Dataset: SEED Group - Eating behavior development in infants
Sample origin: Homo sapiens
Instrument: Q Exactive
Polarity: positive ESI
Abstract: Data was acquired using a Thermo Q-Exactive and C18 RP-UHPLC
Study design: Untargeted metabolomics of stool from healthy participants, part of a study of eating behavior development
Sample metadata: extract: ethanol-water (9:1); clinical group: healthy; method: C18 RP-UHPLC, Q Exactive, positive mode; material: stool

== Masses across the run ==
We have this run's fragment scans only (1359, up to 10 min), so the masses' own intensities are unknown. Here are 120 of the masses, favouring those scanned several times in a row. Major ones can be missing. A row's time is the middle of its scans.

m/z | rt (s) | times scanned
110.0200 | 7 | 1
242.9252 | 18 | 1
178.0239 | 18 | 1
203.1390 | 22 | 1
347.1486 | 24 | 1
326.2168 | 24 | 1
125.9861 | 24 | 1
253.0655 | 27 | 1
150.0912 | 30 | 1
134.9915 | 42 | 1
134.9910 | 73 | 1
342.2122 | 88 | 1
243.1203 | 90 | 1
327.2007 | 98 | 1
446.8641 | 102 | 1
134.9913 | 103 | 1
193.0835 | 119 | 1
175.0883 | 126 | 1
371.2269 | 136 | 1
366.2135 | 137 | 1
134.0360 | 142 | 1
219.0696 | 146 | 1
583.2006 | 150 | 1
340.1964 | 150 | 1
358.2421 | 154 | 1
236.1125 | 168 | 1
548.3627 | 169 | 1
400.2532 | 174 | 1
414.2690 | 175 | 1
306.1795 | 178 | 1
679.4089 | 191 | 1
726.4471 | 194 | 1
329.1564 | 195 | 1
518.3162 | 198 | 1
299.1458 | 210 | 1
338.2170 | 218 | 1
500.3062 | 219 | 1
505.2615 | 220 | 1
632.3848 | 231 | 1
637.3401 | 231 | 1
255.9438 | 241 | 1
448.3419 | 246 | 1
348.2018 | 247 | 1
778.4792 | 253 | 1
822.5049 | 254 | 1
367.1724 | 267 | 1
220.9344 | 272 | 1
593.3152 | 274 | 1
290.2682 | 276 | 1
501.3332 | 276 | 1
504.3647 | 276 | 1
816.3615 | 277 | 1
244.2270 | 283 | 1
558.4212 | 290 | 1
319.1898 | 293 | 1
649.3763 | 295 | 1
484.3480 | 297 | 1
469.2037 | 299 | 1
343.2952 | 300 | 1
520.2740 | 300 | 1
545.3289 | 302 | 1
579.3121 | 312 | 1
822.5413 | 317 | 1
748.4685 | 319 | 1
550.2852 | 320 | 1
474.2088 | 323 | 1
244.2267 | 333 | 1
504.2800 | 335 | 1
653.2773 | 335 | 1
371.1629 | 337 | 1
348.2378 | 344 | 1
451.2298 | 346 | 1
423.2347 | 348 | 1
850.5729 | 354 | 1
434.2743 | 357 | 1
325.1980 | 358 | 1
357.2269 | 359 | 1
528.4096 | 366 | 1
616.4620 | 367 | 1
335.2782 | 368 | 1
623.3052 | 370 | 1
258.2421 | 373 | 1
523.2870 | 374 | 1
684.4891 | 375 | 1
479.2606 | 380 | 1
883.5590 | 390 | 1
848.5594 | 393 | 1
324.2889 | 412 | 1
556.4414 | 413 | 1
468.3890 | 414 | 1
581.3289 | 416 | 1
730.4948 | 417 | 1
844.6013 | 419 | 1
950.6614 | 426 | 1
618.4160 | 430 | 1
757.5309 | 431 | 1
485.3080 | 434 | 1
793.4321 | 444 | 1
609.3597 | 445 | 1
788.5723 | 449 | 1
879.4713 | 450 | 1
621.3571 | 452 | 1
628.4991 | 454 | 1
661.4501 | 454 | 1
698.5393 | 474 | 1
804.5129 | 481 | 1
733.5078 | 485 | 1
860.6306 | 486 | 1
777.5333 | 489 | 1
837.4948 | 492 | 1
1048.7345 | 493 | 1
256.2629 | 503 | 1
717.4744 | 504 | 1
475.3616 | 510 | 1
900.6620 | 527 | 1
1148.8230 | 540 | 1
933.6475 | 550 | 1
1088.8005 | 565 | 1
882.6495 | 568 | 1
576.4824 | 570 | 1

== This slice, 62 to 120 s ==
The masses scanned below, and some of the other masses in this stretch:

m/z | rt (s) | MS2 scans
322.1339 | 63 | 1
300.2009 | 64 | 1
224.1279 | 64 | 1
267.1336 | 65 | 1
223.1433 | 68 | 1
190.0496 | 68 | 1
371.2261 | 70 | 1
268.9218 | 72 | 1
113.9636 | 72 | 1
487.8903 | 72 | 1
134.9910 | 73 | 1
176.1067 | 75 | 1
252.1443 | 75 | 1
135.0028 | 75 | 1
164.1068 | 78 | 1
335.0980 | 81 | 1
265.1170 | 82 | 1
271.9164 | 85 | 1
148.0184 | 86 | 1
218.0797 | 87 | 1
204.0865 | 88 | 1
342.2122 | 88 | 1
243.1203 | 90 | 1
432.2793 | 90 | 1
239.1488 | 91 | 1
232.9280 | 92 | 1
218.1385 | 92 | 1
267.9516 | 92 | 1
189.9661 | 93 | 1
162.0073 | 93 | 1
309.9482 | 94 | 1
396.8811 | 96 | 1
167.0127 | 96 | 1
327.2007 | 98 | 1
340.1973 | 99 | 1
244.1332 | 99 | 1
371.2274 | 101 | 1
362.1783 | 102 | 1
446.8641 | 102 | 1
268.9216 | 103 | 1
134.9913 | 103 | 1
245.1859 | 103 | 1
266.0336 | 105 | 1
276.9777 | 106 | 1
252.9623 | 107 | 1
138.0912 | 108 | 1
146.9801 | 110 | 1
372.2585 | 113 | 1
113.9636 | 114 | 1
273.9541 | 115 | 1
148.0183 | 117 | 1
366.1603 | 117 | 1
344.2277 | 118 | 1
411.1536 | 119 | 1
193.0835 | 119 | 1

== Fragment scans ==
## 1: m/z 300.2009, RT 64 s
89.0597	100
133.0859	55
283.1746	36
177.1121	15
Best structure, with high confidence: Hexaethylene glycol, OCCOCCOCCOCCOCCOCCO (C12H26O7, [M+NH4]+). Estimated probability 0.95. Likely class: Organooxygen compounds.
Assigned peaks:
- m/z 283.1746 C12H27O7+ loss of NH3
- m/z 89.0597 C4H9O2+ (*CCOCCO)
Chance of each structure for C12H26O7 [M+NH4]+:
- Hexaethylene glycol, OCCOCCOCCOCCOCCOCCO (0.95)
- other (0.05)

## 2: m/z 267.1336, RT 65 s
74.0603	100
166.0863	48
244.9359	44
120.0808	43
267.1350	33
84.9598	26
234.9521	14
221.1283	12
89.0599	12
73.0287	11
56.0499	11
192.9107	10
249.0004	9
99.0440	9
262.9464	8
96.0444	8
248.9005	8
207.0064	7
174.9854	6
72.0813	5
Ion C13H19N2O4+, likely [M+H]+ of C13H18N2O4; structure open. Estimated probability 0.94. Likely class: Carboxylic acids and derivatives.
Assigned peaks:
- m/z 267.1350 precursor
- m/z 221.1283 C12H17N2O2+ loss of CH2O2
- m/z 166.0863 C9H12NO2+
- m/z 120.0808 C8H10N+
- m/z 99.0440 C5H7O2+
- m/z 96.0444 C5H6NO+
- m/z 89.0599 C4H9O2+
- m/z 74.0603 C3H8NO+
- m/z 73.0287 C3H5O2+
- m/z 72.0813 C4H10N+
- m/z 56.0499 C3H6N+
Chance of each structure for C13H18N2O4 [M+H]+:
- H-Thr-Phe-OH, CC(O)C(N)C(=O)NC(Cc1ccccc1)C(=O)O (0.21)
- other (0.79)

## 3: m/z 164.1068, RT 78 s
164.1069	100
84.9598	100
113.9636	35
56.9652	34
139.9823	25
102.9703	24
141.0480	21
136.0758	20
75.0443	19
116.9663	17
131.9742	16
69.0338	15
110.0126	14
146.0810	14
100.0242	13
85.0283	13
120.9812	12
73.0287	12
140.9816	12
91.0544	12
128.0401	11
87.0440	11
Best ion formula, uncertain: C10H14NO+. Possibly formed in the source. Some main peaks are unassigned, so the spectrum may be mixed.

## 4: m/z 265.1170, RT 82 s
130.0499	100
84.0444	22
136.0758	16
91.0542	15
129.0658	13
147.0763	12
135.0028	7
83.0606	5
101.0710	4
Level 2: Phenylacetylglutamine | C13H16N2O4 | [M+H]+ | C(=O)(Cc1ccccc1)NC(CCC(N)=O)C(=O)O. Belongs to Organic acids and derivatives > Carboxylic acids and derivatives.
Assigned peaks:
- m/z 147.0763 C5H11N2O3+ (*NC(CCC(N)=O)C(=O)O)
- m/z 136.0758 C8H10NO+ (*NC(=O)Cc1ccccc1)
- m/z 130.0499 C5H8NO3+ (*C(CCC(N)=O)C(=O)O)
- m/z 129.0658 C5H9N2O2+
- m/z 101.0710 C4H9N2O+
- m/z 91.0542 C7H7+ benzyl/tropylium
- m/z 84.0444 C4H6NO+
- m/z 83.0606 C4H7N2+

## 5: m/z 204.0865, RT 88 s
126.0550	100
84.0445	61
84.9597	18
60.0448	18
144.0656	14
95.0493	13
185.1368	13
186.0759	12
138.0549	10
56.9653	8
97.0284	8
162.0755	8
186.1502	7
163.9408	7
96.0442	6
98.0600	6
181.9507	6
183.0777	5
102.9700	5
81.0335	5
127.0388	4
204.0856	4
Composition C8H14NO5+; not identified further. Estimated probability 1.00.
Assigned peaks:
- m/z 204.0856 precursor
- m/z 186.0759 C8H12NO4+ loss of H2O
- m/z 162.0755 C6H12NO4+ loss of C2H2O
- m/z 144.0656 C6H10NO3+ loss of C2H4O2
- m/z 138.0549 C7H8NO2+
- m/z 127.0388 C6H7O3+ loss of C2H7NO2
- m/z 126.0550 C6H8NO2+ loss of C2H6O3
- m/z 98.0600 C5H8NO+
- m/z 97.0284 C5H5O2+
- m/z 96.0442 C5H6NO+
- m/z 95.0493 C6H7O+
- m/z 84.0445 C4H6NO+
- m/z 81.0335 C5H5O+
- m/z 60.0448 C2H6NO+

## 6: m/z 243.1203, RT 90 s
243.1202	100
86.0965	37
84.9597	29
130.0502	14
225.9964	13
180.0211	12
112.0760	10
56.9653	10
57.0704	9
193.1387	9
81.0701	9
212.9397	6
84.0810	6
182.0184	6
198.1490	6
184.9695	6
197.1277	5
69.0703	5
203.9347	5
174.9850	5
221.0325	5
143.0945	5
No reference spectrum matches. Formula: undetermined. Fragments with one fitting formula: 112.0760 C6H10NO+, 86.0965 C5H12N+, 84.0810 C5H10N+, 81.0701 C6H9+, 69.0703 C5H9+, 57.0704 C4H9+. Possible markers: 86.0965 (leucine or isoleucine immonium), 84.0810 (lysine or pipecolate immonium).

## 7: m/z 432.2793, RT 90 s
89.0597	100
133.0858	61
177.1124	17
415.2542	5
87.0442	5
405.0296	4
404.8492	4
Likely Nonaethylene glycol, OCCOCCOCCOCCOCCOCCOCCOCCOCCO (C18H38O10, [M+NH4]+). Estimated probability 0.87. Likely class: Organooxygen compounds.
Assigned peaks:
- m/z 415.2542 C18H39O10+ loss of NH3
- m/z 177.1124 C8H17O4+ (*CCOCCOCCOCCO)
- m/z 89.0597 C4H9O2+ (*CCOCCO)
- m/z 87.0442 C4H7O2+
Chance of each structure for C18H38O10 [M+NH4]+:
- Nonaethylene glycol, OCCOCCOCCOCCOCCOCCOCCOCCOCCO (0.87)
- other (0.13)

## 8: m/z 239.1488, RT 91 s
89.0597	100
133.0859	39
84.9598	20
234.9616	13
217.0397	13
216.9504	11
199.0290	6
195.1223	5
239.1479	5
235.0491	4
Likely pentaethylene glycol, OCCOCCOCCOCCOCCO (C10H22O6, [M+H]+). Estimated probability 0.85. Likely class: Organooxygen compounds.
Assigned peaks:
- m/z 239.1479 precursor
- m/z 195.1223 C8H19O5+ loss of C2H4O
- m/z 89.0597 C4H9O2+ (*CCOCCO)
Chance of each structure for C10H22O6 [M+H]+:
- pentaethylene glycol, OCCOCCOCCOCCOCCO (0.85)
- other (0.15)

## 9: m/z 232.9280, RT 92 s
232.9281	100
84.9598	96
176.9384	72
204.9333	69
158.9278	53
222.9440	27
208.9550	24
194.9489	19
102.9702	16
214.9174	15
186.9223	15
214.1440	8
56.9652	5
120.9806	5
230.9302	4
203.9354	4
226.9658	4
Likely inorganic or metal-containing ion. Estimated probability 0.80.

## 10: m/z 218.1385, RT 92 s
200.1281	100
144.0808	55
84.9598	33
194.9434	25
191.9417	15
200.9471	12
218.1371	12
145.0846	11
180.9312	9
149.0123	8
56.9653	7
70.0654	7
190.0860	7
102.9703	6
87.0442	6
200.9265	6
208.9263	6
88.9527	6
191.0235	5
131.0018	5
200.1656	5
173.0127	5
Best ion formula, uncertain: C10H20NO4+.

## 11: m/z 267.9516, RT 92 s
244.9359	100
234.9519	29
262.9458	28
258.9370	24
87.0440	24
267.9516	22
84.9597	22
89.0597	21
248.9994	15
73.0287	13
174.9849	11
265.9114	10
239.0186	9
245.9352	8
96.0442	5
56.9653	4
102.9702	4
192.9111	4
Likely inorganic or metal-containing ion. Estimated probability 0.80.

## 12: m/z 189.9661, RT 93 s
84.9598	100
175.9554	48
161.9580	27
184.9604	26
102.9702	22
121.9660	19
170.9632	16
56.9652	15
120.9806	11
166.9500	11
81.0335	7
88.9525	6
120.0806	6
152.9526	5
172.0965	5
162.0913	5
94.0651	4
Likely inorganic or metal-containing ion. Estimated probability 0.80.

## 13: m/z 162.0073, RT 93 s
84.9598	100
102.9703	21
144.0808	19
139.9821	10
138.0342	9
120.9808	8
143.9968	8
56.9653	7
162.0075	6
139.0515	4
Likely metal adduct ion. Estimated probability 0.64.

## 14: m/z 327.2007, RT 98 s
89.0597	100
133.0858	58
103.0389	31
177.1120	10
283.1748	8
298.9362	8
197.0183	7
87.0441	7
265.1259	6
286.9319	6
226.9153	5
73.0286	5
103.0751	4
Best structure, with high confidence: heptaethylene glycol, OCCOCCOCCOCCOCCOCCOCCO (C14H30O8, [M+H]+). Estimated probability 0.95. Likely class: Organooxygen compounds.
Assigned peaks:
- m/z 283.1748 C12H27O7+ loss of C2H4O
- m/z 177.1120 C8H17O4+ (*CCOCCOCCOCCO)
- m/z 103.0751 C5H11O2+
- m/z 103.0389 C4H7O3+
- m/z 89.0597 C4H9O2+ (*CCOCCO)
- m/z 87.0441 C4H7O2+
- m/z 73.0286 C3H5O2+
Chance of each structure for C14H30O8 [M+H]+:
- heptaethylene glycol, OCCOCCOCCOCCOCCOCCOCCO (0.95)
- other (0.05)

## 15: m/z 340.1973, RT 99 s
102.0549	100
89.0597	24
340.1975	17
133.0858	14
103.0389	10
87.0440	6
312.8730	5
Ion C14H30NO8+, likely [M+H]+ of C14H29NO8; structure open. Estimated probability 0.98. Likely class: Carboxylic acids and derivatives.
Assigned peaks:
- m/z 340.1975 precursor
- m/z 103.0389 C4H7O3+
- m/z 102.0549 C4H8NO2+
- m/z 89.0597 C4H9O2+
- m/z 87.0440 C4H7O2+

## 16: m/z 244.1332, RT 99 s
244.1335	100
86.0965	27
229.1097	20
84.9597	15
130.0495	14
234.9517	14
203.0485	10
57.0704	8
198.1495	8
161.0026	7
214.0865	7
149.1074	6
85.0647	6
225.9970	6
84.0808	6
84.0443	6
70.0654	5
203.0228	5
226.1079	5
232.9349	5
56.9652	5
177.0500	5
Best ion formula, uncertain: C15H18NO2+.

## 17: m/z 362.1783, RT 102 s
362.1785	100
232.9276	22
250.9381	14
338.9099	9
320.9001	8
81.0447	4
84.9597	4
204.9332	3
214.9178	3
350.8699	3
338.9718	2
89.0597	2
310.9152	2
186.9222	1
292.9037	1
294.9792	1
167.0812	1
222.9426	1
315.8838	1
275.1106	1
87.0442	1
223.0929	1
Comes out with scan 15, and the two masses fit one molecule, C14H29NO8, as [M+H]+ there and [M+Na]+ here. Without that clue: Best ion formula, uncertain: C16H28NO8+. This scan alone may not settle the call.

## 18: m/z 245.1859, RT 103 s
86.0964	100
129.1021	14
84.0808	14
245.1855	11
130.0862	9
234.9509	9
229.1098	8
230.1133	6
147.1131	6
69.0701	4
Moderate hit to Leucylleucine, CC(C)CC(N)C(=O)NC(CC(C)C)C(=O)O; C12H24N2O3 as [M+H]+. The formula is firmer than the structure. Ambiguous: H-Leu-Ile-OH (CCC(C)C(NC(=O)C(N)CC(C)C)C(=O)O) fits too. (Organic acids and derivatives / Carboxylic acids and derivatives).
Assigned peaks:
- m/z 245.1855 precursor
- m/z 129.1021 C6H13N2O+
- m/z 86.0964 C5H12N+
- m/z 84.0808 C5H10N+

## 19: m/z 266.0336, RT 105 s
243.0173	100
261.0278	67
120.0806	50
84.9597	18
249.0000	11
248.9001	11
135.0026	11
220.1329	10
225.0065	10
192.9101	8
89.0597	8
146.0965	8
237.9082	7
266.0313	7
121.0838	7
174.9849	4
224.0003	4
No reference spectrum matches. Formula: undetermined. Fragments with one fitting formula: 89.0597 C4H9O2+.

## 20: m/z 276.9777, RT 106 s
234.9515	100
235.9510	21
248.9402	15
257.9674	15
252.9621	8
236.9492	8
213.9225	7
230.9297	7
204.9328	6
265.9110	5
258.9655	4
Likely inorganic or metal-containing ion. Estimated probability 0.80.

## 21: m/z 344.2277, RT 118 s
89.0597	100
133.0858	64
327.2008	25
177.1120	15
Best structure, with high confidence: heptaethylene glycol, OCCOCCOCCOCCOCCOCCOCCO (C14H30O8, [M+NH4]+). Estimated probability 0.96. Likely class: Organooxygen compounds.
Assigned peaks:
- m/z 327.2008 C14H31O8+ loss of NH3
- m/z 177.1120 C8H17O4+ (*CCOCCOCCOCCO)
- m/z 89.0597 C4H9O2+ (*CCOCCO)
Chance of each structure for C14H30O8 [M+NH4]+:
- heptaethylene glycol, OCCOCCOCCOCCOCCOCCOCCO (0.96)
- other (0.04)

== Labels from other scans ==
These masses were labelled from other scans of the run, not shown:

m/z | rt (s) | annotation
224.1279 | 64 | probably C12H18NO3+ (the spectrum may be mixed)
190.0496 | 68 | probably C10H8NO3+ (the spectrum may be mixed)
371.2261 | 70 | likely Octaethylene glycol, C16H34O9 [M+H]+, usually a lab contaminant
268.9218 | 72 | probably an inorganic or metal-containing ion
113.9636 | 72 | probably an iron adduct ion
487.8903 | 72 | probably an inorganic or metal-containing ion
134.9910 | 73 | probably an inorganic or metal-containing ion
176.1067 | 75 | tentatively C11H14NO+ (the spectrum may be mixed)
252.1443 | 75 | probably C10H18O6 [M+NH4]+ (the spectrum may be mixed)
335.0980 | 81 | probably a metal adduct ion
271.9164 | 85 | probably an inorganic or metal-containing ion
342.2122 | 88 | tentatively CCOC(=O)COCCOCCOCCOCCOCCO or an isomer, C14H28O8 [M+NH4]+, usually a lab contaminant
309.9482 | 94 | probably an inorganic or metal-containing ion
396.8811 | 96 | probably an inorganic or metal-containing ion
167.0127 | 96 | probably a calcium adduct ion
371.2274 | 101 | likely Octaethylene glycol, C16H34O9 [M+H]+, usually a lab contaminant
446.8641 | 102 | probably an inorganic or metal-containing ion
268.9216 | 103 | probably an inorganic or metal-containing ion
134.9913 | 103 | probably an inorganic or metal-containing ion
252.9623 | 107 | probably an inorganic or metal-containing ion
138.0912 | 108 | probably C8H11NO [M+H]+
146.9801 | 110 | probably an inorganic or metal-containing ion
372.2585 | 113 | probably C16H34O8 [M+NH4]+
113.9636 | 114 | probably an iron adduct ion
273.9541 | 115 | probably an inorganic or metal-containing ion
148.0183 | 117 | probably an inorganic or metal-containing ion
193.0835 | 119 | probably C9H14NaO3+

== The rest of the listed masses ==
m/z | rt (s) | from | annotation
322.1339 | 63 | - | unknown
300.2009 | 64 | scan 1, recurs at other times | Hexaethylene glycol, C12H26O7 [M+NH4]+, usually a lab contaminant (perhaps background, or a peak's tail)
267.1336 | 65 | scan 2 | probably C13H18N2O4 [M+H]+
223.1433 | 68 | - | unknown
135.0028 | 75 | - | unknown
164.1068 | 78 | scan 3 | tentatively C10H14NO+ (the spectrum may be mixed)
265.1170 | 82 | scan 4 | putatively Phenylacetylglutamine, C13H16N2O4 [M+H]+
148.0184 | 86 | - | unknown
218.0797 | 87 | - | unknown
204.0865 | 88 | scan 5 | C8H14NO5+
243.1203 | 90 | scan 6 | unknown
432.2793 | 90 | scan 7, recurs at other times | likely Nonaethylene glycol, C18H38O10 [M+NH4]+, usually a lab contaminant (perhaps background, or a peak's tail)
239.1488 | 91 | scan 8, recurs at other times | likely pentaethylene glycol, C10H22O6 [M+H]+, usually a lab contaminant (perhaps background, or a peak's tail)
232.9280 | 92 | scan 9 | probably an inorganic or metal-containing ion
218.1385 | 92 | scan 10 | tentatively C10H20NO4+
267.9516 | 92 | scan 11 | probably an inorganic or metal-containing ion
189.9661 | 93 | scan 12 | probably an inorganic or metal-containing ion
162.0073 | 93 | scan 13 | probably a metal adduct ion
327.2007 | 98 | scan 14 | heptaethylene glycol, C14H30O8 [M+H]+, usually a lab contaminant
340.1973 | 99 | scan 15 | probably C14H29NO8 [M+H]+
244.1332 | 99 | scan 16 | tentatively C15H18NO2+
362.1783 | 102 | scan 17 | tentatively C16H28NO8+
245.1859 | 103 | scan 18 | tentatively Leucylleucine or an isomer, C12H24N2O3 [M+H]+
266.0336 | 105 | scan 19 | unknown
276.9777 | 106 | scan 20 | probably an inorganic or metal-containing ion
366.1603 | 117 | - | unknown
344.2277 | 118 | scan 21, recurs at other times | heptaethylene glycol, C14H30O8 [M+NH4]+, usually a lab contaminant (perhaps background, or a peak's tail)
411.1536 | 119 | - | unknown